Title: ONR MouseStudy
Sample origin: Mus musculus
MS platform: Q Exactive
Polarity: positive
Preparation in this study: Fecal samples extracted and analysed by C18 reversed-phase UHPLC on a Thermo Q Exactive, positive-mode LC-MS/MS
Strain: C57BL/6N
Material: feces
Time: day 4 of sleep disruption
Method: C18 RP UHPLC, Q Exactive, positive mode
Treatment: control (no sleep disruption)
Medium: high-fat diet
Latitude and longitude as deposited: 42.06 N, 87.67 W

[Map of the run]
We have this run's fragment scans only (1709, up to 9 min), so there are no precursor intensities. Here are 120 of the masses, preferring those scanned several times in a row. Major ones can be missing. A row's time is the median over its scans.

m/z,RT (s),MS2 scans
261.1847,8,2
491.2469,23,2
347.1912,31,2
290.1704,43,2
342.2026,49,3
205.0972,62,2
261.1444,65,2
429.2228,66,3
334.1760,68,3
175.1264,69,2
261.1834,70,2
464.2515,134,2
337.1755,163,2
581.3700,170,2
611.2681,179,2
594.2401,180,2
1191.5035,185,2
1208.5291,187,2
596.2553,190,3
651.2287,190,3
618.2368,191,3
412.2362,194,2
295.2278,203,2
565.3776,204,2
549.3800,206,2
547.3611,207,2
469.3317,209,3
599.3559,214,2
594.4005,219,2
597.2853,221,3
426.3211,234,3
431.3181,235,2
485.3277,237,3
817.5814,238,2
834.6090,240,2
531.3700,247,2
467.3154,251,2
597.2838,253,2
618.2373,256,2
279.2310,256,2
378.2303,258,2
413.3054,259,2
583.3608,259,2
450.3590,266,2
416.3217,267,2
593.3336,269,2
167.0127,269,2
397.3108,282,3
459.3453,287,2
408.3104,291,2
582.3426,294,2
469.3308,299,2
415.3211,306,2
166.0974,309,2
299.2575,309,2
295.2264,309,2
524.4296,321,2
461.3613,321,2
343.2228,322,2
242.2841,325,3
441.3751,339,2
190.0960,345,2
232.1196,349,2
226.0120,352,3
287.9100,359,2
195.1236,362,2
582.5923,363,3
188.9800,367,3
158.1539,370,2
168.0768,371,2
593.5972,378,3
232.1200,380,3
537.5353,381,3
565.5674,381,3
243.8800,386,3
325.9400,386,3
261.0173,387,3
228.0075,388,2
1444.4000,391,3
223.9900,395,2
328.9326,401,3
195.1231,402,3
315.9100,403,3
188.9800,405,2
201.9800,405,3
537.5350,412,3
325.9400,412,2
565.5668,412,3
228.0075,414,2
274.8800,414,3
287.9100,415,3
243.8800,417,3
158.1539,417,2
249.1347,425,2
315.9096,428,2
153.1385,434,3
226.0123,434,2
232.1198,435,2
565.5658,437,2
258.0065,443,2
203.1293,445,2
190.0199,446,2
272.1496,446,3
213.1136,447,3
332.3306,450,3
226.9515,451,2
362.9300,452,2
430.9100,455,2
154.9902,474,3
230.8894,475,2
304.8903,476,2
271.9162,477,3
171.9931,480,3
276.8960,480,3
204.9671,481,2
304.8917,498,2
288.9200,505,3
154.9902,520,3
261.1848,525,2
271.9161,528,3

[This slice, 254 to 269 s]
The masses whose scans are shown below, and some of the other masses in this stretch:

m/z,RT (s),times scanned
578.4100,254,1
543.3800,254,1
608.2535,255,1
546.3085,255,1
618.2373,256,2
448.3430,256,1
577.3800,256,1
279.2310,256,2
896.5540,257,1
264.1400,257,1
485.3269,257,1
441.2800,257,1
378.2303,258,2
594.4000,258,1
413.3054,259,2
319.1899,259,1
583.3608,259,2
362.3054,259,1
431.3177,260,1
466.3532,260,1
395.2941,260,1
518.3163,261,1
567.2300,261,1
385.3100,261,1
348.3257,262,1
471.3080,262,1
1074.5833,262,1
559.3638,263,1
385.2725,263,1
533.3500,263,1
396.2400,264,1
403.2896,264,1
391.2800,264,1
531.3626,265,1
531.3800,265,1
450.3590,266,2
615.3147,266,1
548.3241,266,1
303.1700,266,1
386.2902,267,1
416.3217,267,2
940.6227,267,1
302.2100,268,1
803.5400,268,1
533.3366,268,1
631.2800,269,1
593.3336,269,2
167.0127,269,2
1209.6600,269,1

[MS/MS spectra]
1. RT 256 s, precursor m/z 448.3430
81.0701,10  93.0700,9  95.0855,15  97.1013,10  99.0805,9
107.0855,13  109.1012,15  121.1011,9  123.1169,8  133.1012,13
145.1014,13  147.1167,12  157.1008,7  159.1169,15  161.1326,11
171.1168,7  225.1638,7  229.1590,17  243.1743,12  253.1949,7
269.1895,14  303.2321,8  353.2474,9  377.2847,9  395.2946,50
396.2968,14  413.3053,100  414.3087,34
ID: [M+NH4]+ of C27H42O4; a weak lead is CC(CCCC(C)C1CCC2C3C(O)CC4=CC(=O)CCC4(C)C3CCC12C)C(=O)O or something close to it. Likely class: Steroids and steroid derivatives.
Possible structures for C27H42O4 [M+NH4]+ (probability):
- 28% CC(CCCC(C)C1CCC2C3C(O)CC4=CC(=O)CCC4(C)C3CCC12C)C(=O)O
- 72% not listed
Assigned peaks:
- 413.3053 C27H41O3+
- 395.2946 C27H39O2+
- 377.2847 C27H37O+
- 353.2474 C24H33O2+
- 303.2321 C20H31O2+
- 243.1743 C17H23O+
- 229.1590 C16H21O+
- 225.1638 C17H21+
- 171.1168 C13H15+
- 161.1326 C12H17+
- 159.1169 C12H15+
- 157.1008 C12H13+
- 147.1167 C11H15+
- 145.1014 C11H13+
- 133.1012 C10H13+
- 123.1169 C9H15+
- 121.1011 C9H13+
- 109.1012 C8H13+
- 107.0855 C8H11+
- 99.0805 C6H11O+
- 97.1013 C7H13+
- 95.0855 C7H11+
- 93.0700 C7H9+
- 81.0701 C6H9+

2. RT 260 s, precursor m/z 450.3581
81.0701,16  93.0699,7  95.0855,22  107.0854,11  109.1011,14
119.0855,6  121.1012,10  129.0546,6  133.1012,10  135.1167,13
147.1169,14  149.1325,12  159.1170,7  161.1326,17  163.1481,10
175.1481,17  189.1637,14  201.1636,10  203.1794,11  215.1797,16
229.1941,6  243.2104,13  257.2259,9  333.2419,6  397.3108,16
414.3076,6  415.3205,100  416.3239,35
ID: Likely formula C27H44O4 ([M+NH4]+, ion C27H48NO4+).
Assigned peaks:
- 415.3205 C27H43O3+
- 397.3108 C27H41O2+
- 333.2419 C21H33O3+
- 257.2259 C19H29+
- 243.2104 C18H27+
- 229.1941 C17H25+
- 215.1797 C16H23+
- 203.1794 C15H23+
- 201.1636 C15H21+
- 189.1637 C14H21+
- 175.1481 C13H19+
- 163.1481 C12H19+
- 161.1326 C12H17+
- 159.1170 C12H15+
- 149.1325 C11H17+
- 147.1169 C11H15+
- 135.1167 C10H15+
- 133.1012 C10H13+
- 129.0546 C6H9O3+
- 121.1012 C9H13+
- 119.0855 C9H11+
- 109.1011 C8H13+
- 107.0854 C8H11+
- 95.0855 C7H11+
- 93.0699 C7H9+
- 81.0701 C6H9+

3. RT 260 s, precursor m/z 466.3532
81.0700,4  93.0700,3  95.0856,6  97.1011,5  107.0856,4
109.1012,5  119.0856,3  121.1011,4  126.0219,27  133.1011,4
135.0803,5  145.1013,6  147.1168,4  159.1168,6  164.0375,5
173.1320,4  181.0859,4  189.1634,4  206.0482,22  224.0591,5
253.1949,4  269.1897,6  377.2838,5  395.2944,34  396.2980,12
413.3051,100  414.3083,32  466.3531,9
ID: Likely formula C27H44O5 ([M+NH4]+, ion C27H48NO5+). Likely class: Steroids and steroid derivatives.
Possible structures for C27H44O5 [M+NH4]+ (probability):
- 15% 7beta,12alpha-Dihydroxy-3-oxo-5beta-cholestan-26-oic acid, CC(CCCC(C)C1CCC2C3C(O)CC4CC(=O)CCC4(C)C3CC(O)C12C)C(=O)O
- 8% CC(CCC(O)C(C)C(=O)O)C1CCC2C3C(O)C=C4CC(O)CCC4(C)C3CCC12C
- 7% C=CCC1C(O)C2C(CC(O)C3(C)C(C(C)CCC(=O)O)CCC23)C2(C)CCC(O)CC12
- 70% not listed
Assigned peaks:
- 466.3531 precursor
- 413.3051 C27H41O3+
- 395.2944 C27H39O2+
- 377.2838 C27H37O+
- 181.0859 C10H13O3+
- 159.1168 C12H15+
- 147.1168 C11H15+
- 145.1013 C11H13+
- 135.0803 C9H11O+
- 133.1011 C10H13+
- 109.1012 C8H13+
- 107.0856 C8H11+
- 97.1011 C7H13+
- 95.0856 C7H11+
- 81.0700 C6H9+

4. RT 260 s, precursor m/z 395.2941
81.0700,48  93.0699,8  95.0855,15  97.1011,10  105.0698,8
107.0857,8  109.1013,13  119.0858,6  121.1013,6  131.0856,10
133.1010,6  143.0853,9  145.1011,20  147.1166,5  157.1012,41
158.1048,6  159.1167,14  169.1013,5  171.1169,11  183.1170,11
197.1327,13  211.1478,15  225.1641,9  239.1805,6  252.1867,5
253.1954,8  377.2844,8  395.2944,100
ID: Elutes with scan 1, and together they fit one molecule, C27H42O4, as [M+NH4]+ there and [M+H-2H2O]+ here. So this ion is probably C27H39O2+.
Assigned peaks:
- 395.2944 precursor
- 377.2844 C27H37O+
- 253.1954 C19H25+
- 252.1867 C19H24+•
- 239.1805 C18H23+
- 225.1641 C17H21+
- 211.1478 C16H19+
- 197.1327 C15H17+
- 183.1170 C14H15+
- 171.1169 C13H15+
- 169.1013 C13H13+
- 159.1167 C12H15+
- 157.1012 C12H13+
- 147.1166 C11H15+
- 145.1011 C11H13+
- 143.0853 C11H11+
- 133.1010 C10H13+
- 131.0856 C10H11+
- 121.1013 C9H13+
- 119.0858 C9H11+
- 109.1013 C8H13+
- 107.0857 C8H11+
- 105.0698 C8H9+
- 97.1011 C7H13+
- 95.0855 C7H11+
- 93.0699 C7H9+
- 81.0700 C6H9+

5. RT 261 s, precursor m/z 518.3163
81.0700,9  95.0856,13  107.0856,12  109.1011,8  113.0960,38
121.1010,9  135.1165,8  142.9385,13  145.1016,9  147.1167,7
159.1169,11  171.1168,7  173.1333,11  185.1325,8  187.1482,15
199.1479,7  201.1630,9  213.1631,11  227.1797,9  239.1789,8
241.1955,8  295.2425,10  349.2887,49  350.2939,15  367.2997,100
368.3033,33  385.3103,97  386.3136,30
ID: Tentative composition C26H48NO7S+. This scan alone may not settle the call.

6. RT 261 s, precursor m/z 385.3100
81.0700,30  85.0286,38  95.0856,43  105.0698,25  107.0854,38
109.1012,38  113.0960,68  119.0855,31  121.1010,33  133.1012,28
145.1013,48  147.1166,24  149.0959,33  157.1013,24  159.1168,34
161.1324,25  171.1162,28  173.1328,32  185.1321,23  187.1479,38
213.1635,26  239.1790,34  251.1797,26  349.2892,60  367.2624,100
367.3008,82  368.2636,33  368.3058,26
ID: The ion is C26H41O2+. Likely class: Steroids and steroid derivatives.
Possible structures for C26H44O4 [M+H-2H2O]+ (probability):
- 42% CCC(=O)CCC(C)C1CCC2C3C(O)CC4CC(O)CCC4(C)C3CC(O)C12C
- 5% CCC(=O)CCC(C)C1CCC2C3CC(O)C4CC(O)CCC4(C)C3CC(O)C12C
- 4% CC(=O)CCC(C)C1CCC2C3C(O)CC4(C)CC(O)CCC4(C)C3CC(O)C12C
- 3% CCC(=O)CCC(C)C1CCC2C3CC(O)C4(O)CC(O)CCC4(C)C3CCC12C (in silico)
- 46% not listed
Assigned peaks:
- 367.3008 C26H39O+
- 349.2892 C26H37+
- 239.1790 C18H23+
- 213.1635 C16H21+
- 187.1479 C14H19+
- 185.1321 C14H17+
- 173.1328 C13H17+
- 171.1162 C13H15+
- 161.1324 C12H17+
- 159.1168 C12H15+
- 157.1013 C12H13+
- 149.0959 C10H13O+
- 147.1166 C11H15+
- 145.1013 C11H13+
- 133.1012 C10H13+
- 121.1010 C9H13+
- 119.0855 C9H11+
- 113.0960 C7H13O+
- 109.1012 C8H13+
- 107.0854 C8H11+
- 105.0698 C8H9+
- 95.0856 C7H11+
- 85.0286 C4H5O2+
- 81.0700 C6H9+

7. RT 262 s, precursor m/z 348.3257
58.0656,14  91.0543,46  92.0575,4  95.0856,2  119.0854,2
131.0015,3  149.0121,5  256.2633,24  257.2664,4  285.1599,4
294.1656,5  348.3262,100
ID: Likely formula C23H42NO ([M]+, ion C23H42NO+). Likely class: Benzene and substituted derivatives.
Possible structures for C23H42NO [M]+ (probability):
- 16% CCCCCCCCCCCCC(O)C[N+](C)(C)Cc1ccccc1 (in silico)
- 84% not listed
Assigned peaks:
- 348.3262 precursor
- 256.2633 C16H34NO+
- 91.0543 C7H7+
- 58.0656 C3H8N+

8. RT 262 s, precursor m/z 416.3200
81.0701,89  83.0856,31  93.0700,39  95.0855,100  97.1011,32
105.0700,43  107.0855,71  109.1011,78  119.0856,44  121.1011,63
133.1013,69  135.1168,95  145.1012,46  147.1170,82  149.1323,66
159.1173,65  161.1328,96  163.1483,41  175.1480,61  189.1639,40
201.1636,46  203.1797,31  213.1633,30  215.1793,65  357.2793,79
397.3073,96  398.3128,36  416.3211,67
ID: Fragments with one fitting formula: 163.1483 C12H19+, 161.1328 C12H17+, 159.1173 C12H15+, 149.1323 C11H17+, 147.1170 C11H15+, 145.1012 C11H13+, 135.1168 C10H15+, 133.1013 C10H13+, 121.1011 C9H13+, 119.0856 C9H11+, 109.1011 C8H13+, 107.0855 C8H11+, 105.0700 C8H9+, 97.1011 C7H13+, 95.0855 C7H11+, 93.0700 C7H9+, 83.0856 C6H11+, 81.0701 C6H9+.

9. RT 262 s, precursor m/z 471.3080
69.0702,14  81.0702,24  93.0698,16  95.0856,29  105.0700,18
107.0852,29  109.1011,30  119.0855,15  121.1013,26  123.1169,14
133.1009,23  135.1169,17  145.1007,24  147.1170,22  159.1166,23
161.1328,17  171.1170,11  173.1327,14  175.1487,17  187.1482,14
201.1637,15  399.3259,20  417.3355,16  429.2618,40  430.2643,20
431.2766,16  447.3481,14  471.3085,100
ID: Elutes with scan 3, and together they fit one molecule, C27H44O5, as [M+NH4]+ there and [M+Na]+ here. Without that clue: Likely formula C29H42O5 ([M+H]+, ion C29H43O5+). This scan alone may not settle the call.
Assigned peaks:
- 471.3085 precursor
- 431.2766 C26H39O5+
- 429.2618 C26H37O5+
- 399.3259 C27H43O2+
- 201.1637 C15H21+
- 187.1482 C14H19+
- 175.1487 C13H19+
- 173.1327 C13H17+
- 171.1170 C13H15+
- 161.1328 C12H17+
- 159.1166 C12H15+
- 147.1170 C11H15+
- 145.1007 C11H13+
- 135.1169 C10H15+
- 133.1009 C10H13+
- 123.1169 C9H15+
- 121.1013 C9H13+
- 119.0855 C9H11+
- 109.1011 C8H13+
- 107.0852 C8H11+
- 105.0700 C8H9+
- 95.0856 C7H11+
- 93.0698 C7H9+
- 81.0702 C6H9+
- 69.0702 C5H9+

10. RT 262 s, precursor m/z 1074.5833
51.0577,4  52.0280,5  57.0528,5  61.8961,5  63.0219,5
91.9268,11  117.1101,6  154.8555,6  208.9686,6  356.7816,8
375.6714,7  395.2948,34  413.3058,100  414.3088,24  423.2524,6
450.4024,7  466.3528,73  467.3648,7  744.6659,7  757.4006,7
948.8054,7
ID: Tentative composition C54H92NO16S2+. This ion alone may not settle the call.
Assigned peaks:
- 467.3648 C35H47+
- 423.2524 C27H35O4+
- 395.2948 C27H39O2+
- 63.0219 C5H3+

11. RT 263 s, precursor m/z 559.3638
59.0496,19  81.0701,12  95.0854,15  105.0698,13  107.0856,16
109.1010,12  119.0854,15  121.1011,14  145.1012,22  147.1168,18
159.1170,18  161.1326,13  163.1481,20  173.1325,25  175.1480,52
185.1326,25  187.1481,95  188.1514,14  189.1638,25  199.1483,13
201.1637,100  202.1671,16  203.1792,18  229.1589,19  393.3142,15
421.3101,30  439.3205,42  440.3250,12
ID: Level 3: related to the [M+H]+ ion of ilexgeninA, CC1CCC2(C(=O)O)CCC3(C)C(=CCC4C5(C)CCC(O)C(C)(C(=O)O)C5CCC43C)C2C1(C)O, with +C3H4O (+56.0262 Da). So [M+H]+ of C33H50O7. The link is tentative.
Assigned peaks:
- 439.3205 C29H43O3+
- 421.3101 C29H41O2+
- 393.3142 C28H41O+
- 229.1589 C16H21O+
- 201.1637 C15H21+
- 199.1483 C15H19+
- 189.1638 C14H21+
- 187.1481 C14H19+
- 185.1326 C14H17+
- 175.1480 C13H19+
- 173.1325 C13H17+
- 163.1481 C12H19+
- 161.1326 C12H17+
- 159.1170 C12H15+
- 147.1168 C11H15+
- 145.1012 C11H13+
- 121.1011 C9H13+
- 119.0854 C9H11+
- 109.1010 C8H13+
- 107.0856 C8H11+
- 105.0698 C8H9+
- 95.0854 C7H11+
- 81.0701 C6H9+

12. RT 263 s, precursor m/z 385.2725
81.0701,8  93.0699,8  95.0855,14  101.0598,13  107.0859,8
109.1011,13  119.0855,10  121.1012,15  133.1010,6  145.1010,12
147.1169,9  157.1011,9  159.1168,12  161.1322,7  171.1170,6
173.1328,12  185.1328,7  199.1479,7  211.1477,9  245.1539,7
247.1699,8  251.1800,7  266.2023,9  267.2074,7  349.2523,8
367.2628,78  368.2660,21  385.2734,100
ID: Level 3: related to the [M+H-H2O]+ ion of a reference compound, CC(C=CC(=O)O)C1CCC2C3C(O)CC4CC(O)CCC4(C)C3CCC12C, with +C (+12.0000 Da). That gives C25H37O3+. Treat the relationship as a lead only.
Assigned peaks:
- 385.2734 precursor
- 367.2628 C25H35O2+
- 349.2523 C25H33O+
- 266.2023 C20H26+•
- 251.1800 C19H23+
- 247.1699 C16H23O2+
- 245.1539 C16H21O2+
- 211.1477 C16H19+
- 199.1479 C15H19+
- 185.1328 C14H17+
- 173.1328 C13H17+
- 171.1170 C13H15+
- 161.1322 C12H17+
- 159.1168 C12H15+
- 157.1011 C12H13+
- 147.1169 C11H15+
- 145.1010 C11H13+
- 133.1010 C10H13+
- 121.1012 C9H13+
- 119.0855 C9H11+
- 109.1011 C8H13+
- 107.0859 C8H11+
- 95.0855 C7H11+

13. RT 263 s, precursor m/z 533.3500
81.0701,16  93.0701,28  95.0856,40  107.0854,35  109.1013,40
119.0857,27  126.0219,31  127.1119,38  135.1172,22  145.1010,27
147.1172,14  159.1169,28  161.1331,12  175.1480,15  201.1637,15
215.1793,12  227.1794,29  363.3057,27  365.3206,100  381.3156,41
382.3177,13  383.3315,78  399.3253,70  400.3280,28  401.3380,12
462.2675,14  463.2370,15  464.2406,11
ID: Fragments with one fitting formula: 161.1331 C12H17+, 159.1169 C12H15+, 147.1172 C11H15+, 145.1010 C11H13+, 135.1172 C10H15+, 119.0857 C9H11+, 109.1013 C8H13+, 107.0854 C8H11+, 95.0856 C7H11+, 93.0701 C7H9+, 81.0701 C6H9+.

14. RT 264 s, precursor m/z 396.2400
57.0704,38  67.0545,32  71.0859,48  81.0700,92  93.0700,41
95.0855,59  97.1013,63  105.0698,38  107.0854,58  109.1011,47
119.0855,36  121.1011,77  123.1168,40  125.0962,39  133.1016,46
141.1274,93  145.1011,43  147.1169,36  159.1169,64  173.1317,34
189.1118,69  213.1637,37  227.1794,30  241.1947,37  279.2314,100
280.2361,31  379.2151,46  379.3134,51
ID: Tentative composition C18H38NO6S+.
Possible structures for C18H34O6S [M+NH4]+ (probability):
- 12% CCCCCCCCC(=O)C(CCCCCCCC(=O)O)S(=O)(=O)O (in silico)
- 7% 8-(3-octyloxiran-2-yl)-8-sulfooctanoic acid, CCCCCCCCC1OC1C(CCCCCCC(=O)O)S(=O)(=O)O
- 4% 9-(3-heptyloxiran-2-yl)-9-sulfononanoic acid, CCCCCCCC1OC1C(CCCCCCCC(=O)O)S(=O)(=O)O
- 77% not listed
Assigned peaks:
- 379.2151 C18H35O6S+
- 227.1794 C17H23+
- 213.1637 C16H21+
- 189.1118 C9H17O4+
- 173.1317 C13H17+
- 159.1169 C12H15+
- 147.1169 C11H15+
- 145.1011 C11H13+
- 141.1274 C9H17O+
- 133.1016 C10H13+
- 125.0962 C8H13O+
- 123.1168 C9H15+
- 121.1011 C9H13+
- 119.0855 C9H11+
- 109.1011 C8H13+
- 107.0854 C8H11+
- 105.0698 C8H9+
- 97.1013 C7H13+
- 95.0855 C7H11+
- 93.0700 C7H9+
- 81.0700 C6H9+
- 71.0859 C5H11+
- 67.0545 C5H7+
- 57.0704 C4H9+

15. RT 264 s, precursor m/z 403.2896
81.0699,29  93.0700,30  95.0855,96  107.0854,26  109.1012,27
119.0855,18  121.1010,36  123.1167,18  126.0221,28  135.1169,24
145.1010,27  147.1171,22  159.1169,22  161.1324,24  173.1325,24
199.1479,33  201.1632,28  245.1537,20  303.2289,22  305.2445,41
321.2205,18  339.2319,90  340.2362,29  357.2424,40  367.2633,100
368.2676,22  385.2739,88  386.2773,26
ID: Fragments with one fitting formula: 173.1325 C13H17+, 161.1324 C12H17+, 159.1169 C12H15+, 147.1171 C11H15+, 145.1010 C11H13+, 135.1169 C10H15+, 123.1167 C9H15+, 121.1010 C9H13+, 119.0855 C9H11+, 109.1012 C8H13+, 107.0854 C8H11+, 95.0855 C7H11+, 93.0700 C7H9+, 81.0699 C6H9+.

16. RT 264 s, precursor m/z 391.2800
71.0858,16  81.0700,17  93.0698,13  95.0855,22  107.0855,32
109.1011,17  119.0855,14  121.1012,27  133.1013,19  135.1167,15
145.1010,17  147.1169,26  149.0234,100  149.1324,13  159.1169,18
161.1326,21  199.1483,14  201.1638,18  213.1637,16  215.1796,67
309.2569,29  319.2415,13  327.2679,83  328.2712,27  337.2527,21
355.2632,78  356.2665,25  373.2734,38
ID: Fragments with one fitting formula: 161.1326 C12H17+, 159.1169 C12H15+, 149.1324 C11H17+, 147.1169 C11H15+, 145.1010 C11H13+, 135.1167 C10H15+, 133.1013 C10H13+, 121.1012 C9H13+, 119.0855 C9H11+, 109.1011 C8H13+, 107.0855 C8H11+, 95.0855 C7H11+, 93.0698 C7H9+, 81.0700 C6H9+, 71.0858 C5H11+. Ranked ion formulas (unconfirmed): C22H40NaO4+ 0.09.

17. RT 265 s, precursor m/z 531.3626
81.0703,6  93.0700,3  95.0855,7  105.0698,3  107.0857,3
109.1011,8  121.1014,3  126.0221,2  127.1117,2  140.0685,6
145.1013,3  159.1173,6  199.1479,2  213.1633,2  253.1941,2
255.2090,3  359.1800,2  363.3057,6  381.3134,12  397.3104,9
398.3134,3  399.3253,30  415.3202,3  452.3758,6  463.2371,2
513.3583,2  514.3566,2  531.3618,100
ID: Fragments with one fitting formula: 159.1173 C12H15+, 145.1013 C11H13+, 121.1014 C9H13+, 109.1011 C8H13+, 107.0857 C8H11+, 105.0698 C8H9+, 95.0855 C7H11+, 93.0700 C7H9+, 81.0703 C6H9+.

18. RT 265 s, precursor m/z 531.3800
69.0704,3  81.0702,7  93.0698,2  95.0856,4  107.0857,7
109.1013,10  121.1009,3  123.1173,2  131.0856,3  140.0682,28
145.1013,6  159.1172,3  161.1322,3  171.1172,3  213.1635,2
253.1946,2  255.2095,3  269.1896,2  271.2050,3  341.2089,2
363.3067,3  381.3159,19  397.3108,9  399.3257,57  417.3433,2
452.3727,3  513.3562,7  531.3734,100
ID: Fragments with one fitting formula: 171.1172 C13H15+, 159.1172 C12H15+, 145.1013 C11H13+, 121.1009 C9H13+, 109.1013 C8H13+, 107.0857 C8H11+, 95.0856 C7H11+, 81.0702 C6H9+.

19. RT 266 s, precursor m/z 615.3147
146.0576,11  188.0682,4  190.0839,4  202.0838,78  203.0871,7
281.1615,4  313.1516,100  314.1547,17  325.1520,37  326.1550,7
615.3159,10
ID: [M+Na]+ of C33H44N4O6, probably Urobilinogen, CCC1=C(C)C(Cc2[nH]c(Cc3[nH]c(CC4NC(=O)C(C)=C4CC)c(C)c3CCC(=O)O)c(CCC(=O)O)c2C)NC1=O.
Possible structures for C33H44N4O6 [M+Na]+ (probability):
- 73% Urobilinogen, CCC1=C(C)C(Cc2[nH]c(Cc3[nH]c(CC4NC(=O)C(C)=C4CC)c(C)c3CCC(=O)O)c(CCC(=O)O)c2C)NC1=O
- 8% CCC1=C(C)C(Cc2[nH]c(Cc3[nH]c(CC4NC(=O)C(CC)=C4C)c(C)c3CCC(=O)O)c(CCC(=O)O)c2C)NC1=O
- 19% not listed
Assigned peaks:
- 615.3159 precursor
- 190.0839 C9H13NNaO2+
- 146.0576 C7H9NNaO+

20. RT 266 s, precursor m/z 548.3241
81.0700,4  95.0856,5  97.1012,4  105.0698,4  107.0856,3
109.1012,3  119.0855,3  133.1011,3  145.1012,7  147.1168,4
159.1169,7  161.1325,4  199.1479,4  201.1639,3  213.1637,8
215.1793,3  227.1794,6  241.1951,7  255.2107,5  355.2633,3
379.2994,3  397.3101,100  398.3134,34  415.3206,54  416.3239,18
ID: Likely formula C27H46O8S ([M+NH4]+, ion C27H50NO8S+).

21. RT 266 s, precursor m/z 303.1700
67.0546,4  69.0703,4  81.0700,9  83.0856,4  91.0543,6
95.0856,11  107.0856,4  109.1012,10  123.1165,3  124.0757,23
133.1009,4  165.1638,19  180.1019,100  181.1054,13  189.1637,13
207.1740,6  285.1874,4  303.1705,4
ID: Fragments with one fitting formula: 165.1638 C12H21+, 109.1012 C8H13+, 95.0856 C7H11+, 91.0543 C7H7+, 81.0700 C6H9+. Ranked ion formulas (unconfirmed): C17H23N2O3+ 0.43.

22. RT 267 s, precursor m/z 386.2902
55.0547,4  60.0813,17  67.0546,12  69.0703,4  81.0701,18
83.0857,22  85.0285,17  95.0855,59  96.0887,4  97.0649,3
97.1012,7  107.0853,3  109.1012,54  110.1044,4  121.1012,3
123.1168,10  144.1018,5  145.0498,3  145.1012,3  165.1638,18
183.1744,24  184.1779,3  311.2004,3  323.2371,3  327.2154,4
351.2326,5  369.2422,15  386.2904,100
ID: Likely formula C21H39NO5 ([M+H]+, ion C21H40NO5+).
Assigned peaks:
- 386.2904 precursor
- 327.2154 C18H31O5+
- 183.1744 C12H23O+
- 165.1638 C12H21+
- 145.1012 C11H13+
- 145.0498 C6H9O4+
- 144.1018 C7H14NO2+
- 123.1168 C9H15+
- 121.1012 C9H13+
- 109.1012 C8H13+
- 107.0853 C8H11+
- 97.1012 C7H13+
- 97.0649 C6H9O+
- 95.0855 C7H11+
- 85.0285 C4H5O2+
- 83.0857 C6H11+
- 81.0701 C6H9+
- 69.0703 C5H9+
- 67.0546 C5H7+
- 60.0813 C3H10N+
- 55.0547 C4H7+

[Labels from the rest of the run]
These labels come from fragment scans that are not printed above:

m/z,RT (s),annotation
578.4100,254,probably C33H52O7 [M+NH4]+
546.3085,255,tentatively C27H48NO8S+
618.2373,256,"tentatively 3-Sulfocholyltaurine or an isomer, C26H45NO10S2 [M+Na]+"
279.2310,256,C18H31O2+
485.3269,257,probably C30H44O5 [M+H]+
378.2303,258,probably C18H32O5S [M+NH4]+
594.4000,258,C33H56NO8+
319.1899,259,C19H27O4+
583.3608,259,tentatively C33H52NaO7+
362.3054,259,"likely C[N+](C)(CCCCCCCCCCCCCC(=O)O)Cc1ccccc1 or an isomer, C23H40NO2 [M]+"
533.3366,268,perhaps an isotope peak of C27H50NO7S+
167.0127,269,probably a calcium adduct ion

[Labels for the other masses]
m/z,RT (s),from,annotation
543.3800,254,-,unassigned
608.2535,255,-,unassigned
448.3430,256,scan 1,"tentatively CC(CCCC(C)C1CCC2C3C(O)CC4=CC(=O)CCC4(C)C3CCC12C)C(=O)O or an isomer, C27H42O4 [M+NH4]+"
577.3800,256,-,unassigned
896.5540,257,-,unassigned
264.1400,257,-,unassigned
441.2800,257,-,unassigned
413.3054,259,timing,probably [M+H-H2O]+ of the molecule that gives 448.3430 (C27H42O4)
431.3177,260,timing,probably [M+H]+ of the molecule that gives 448.3430 (C27H42O4)
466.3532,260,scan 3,probably C27H44O5 [M+NH4]+
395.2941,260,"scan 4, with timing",probably [M+H-2H2O]+ of the molecule that gives 448.3430 (C27H42O4)
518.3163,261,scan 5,tentatively C26H48NO7S+
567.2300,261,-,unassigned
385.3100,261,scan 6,C26H41O2+
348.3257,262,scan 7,probably C23H42NO [M]+
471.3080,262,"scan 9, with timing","probably C29H42O5 [M+H]+, though it may just be [M+Na]+ of the molecule that gives 466.3532 (C27H44O5)"
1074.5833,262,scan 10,tentatively C54H92NO16S2+
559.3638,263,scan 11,probably C33H50O7 [M+H]+
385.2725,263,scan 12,C25H37O3+
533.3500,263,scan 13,unassigned
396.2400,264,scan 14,tentatively C18H38NO6S+
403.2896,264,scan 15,unassigned
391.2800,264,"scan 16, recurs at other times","unassigned (perhaps background, or a peak's tail)"
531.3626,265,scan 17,unassigned
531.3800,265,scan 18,unassigned
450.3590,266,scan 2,probably C27H44O4 [M+NH4]+
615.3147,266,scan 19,"likely Urobilinogen, C33H44N4O6 [M+Na]+"
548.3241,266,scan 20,probably C27H46O8S [M+NH4]+
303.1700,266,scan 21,unassigned
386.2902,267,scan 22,probably C21H39NO5 [M+H]+
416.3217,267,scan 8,unassigned
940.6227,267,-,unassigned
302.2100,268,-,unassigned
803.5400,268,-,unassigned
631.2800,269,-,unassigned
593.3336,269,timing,probably [M+H]+ of the molecule that gives 615.3147 (likely Urobilinogen)
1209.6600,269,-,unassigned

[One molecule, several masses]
- At 256 s, 4 masses probably come from one molecule, tentatively CC(CCCC(C)C1CCC2C3C(O)CC4=CC(=O)CCC4(C)C3CCC12C)C(=O)O or an isomer (C27H42O4): 448.3430 [M+NH4]+, 431.3177 [M+H]+, 413.3054 [M+H-H2O]+ and 395.2941 [M+H-2H2O]+.
- At 266 s, 2 masses probably come from one molecule, likely Urobilinogen (C33H44N4O6): 615.3147 [M+Na]+ and 593.3336 [M+H]+.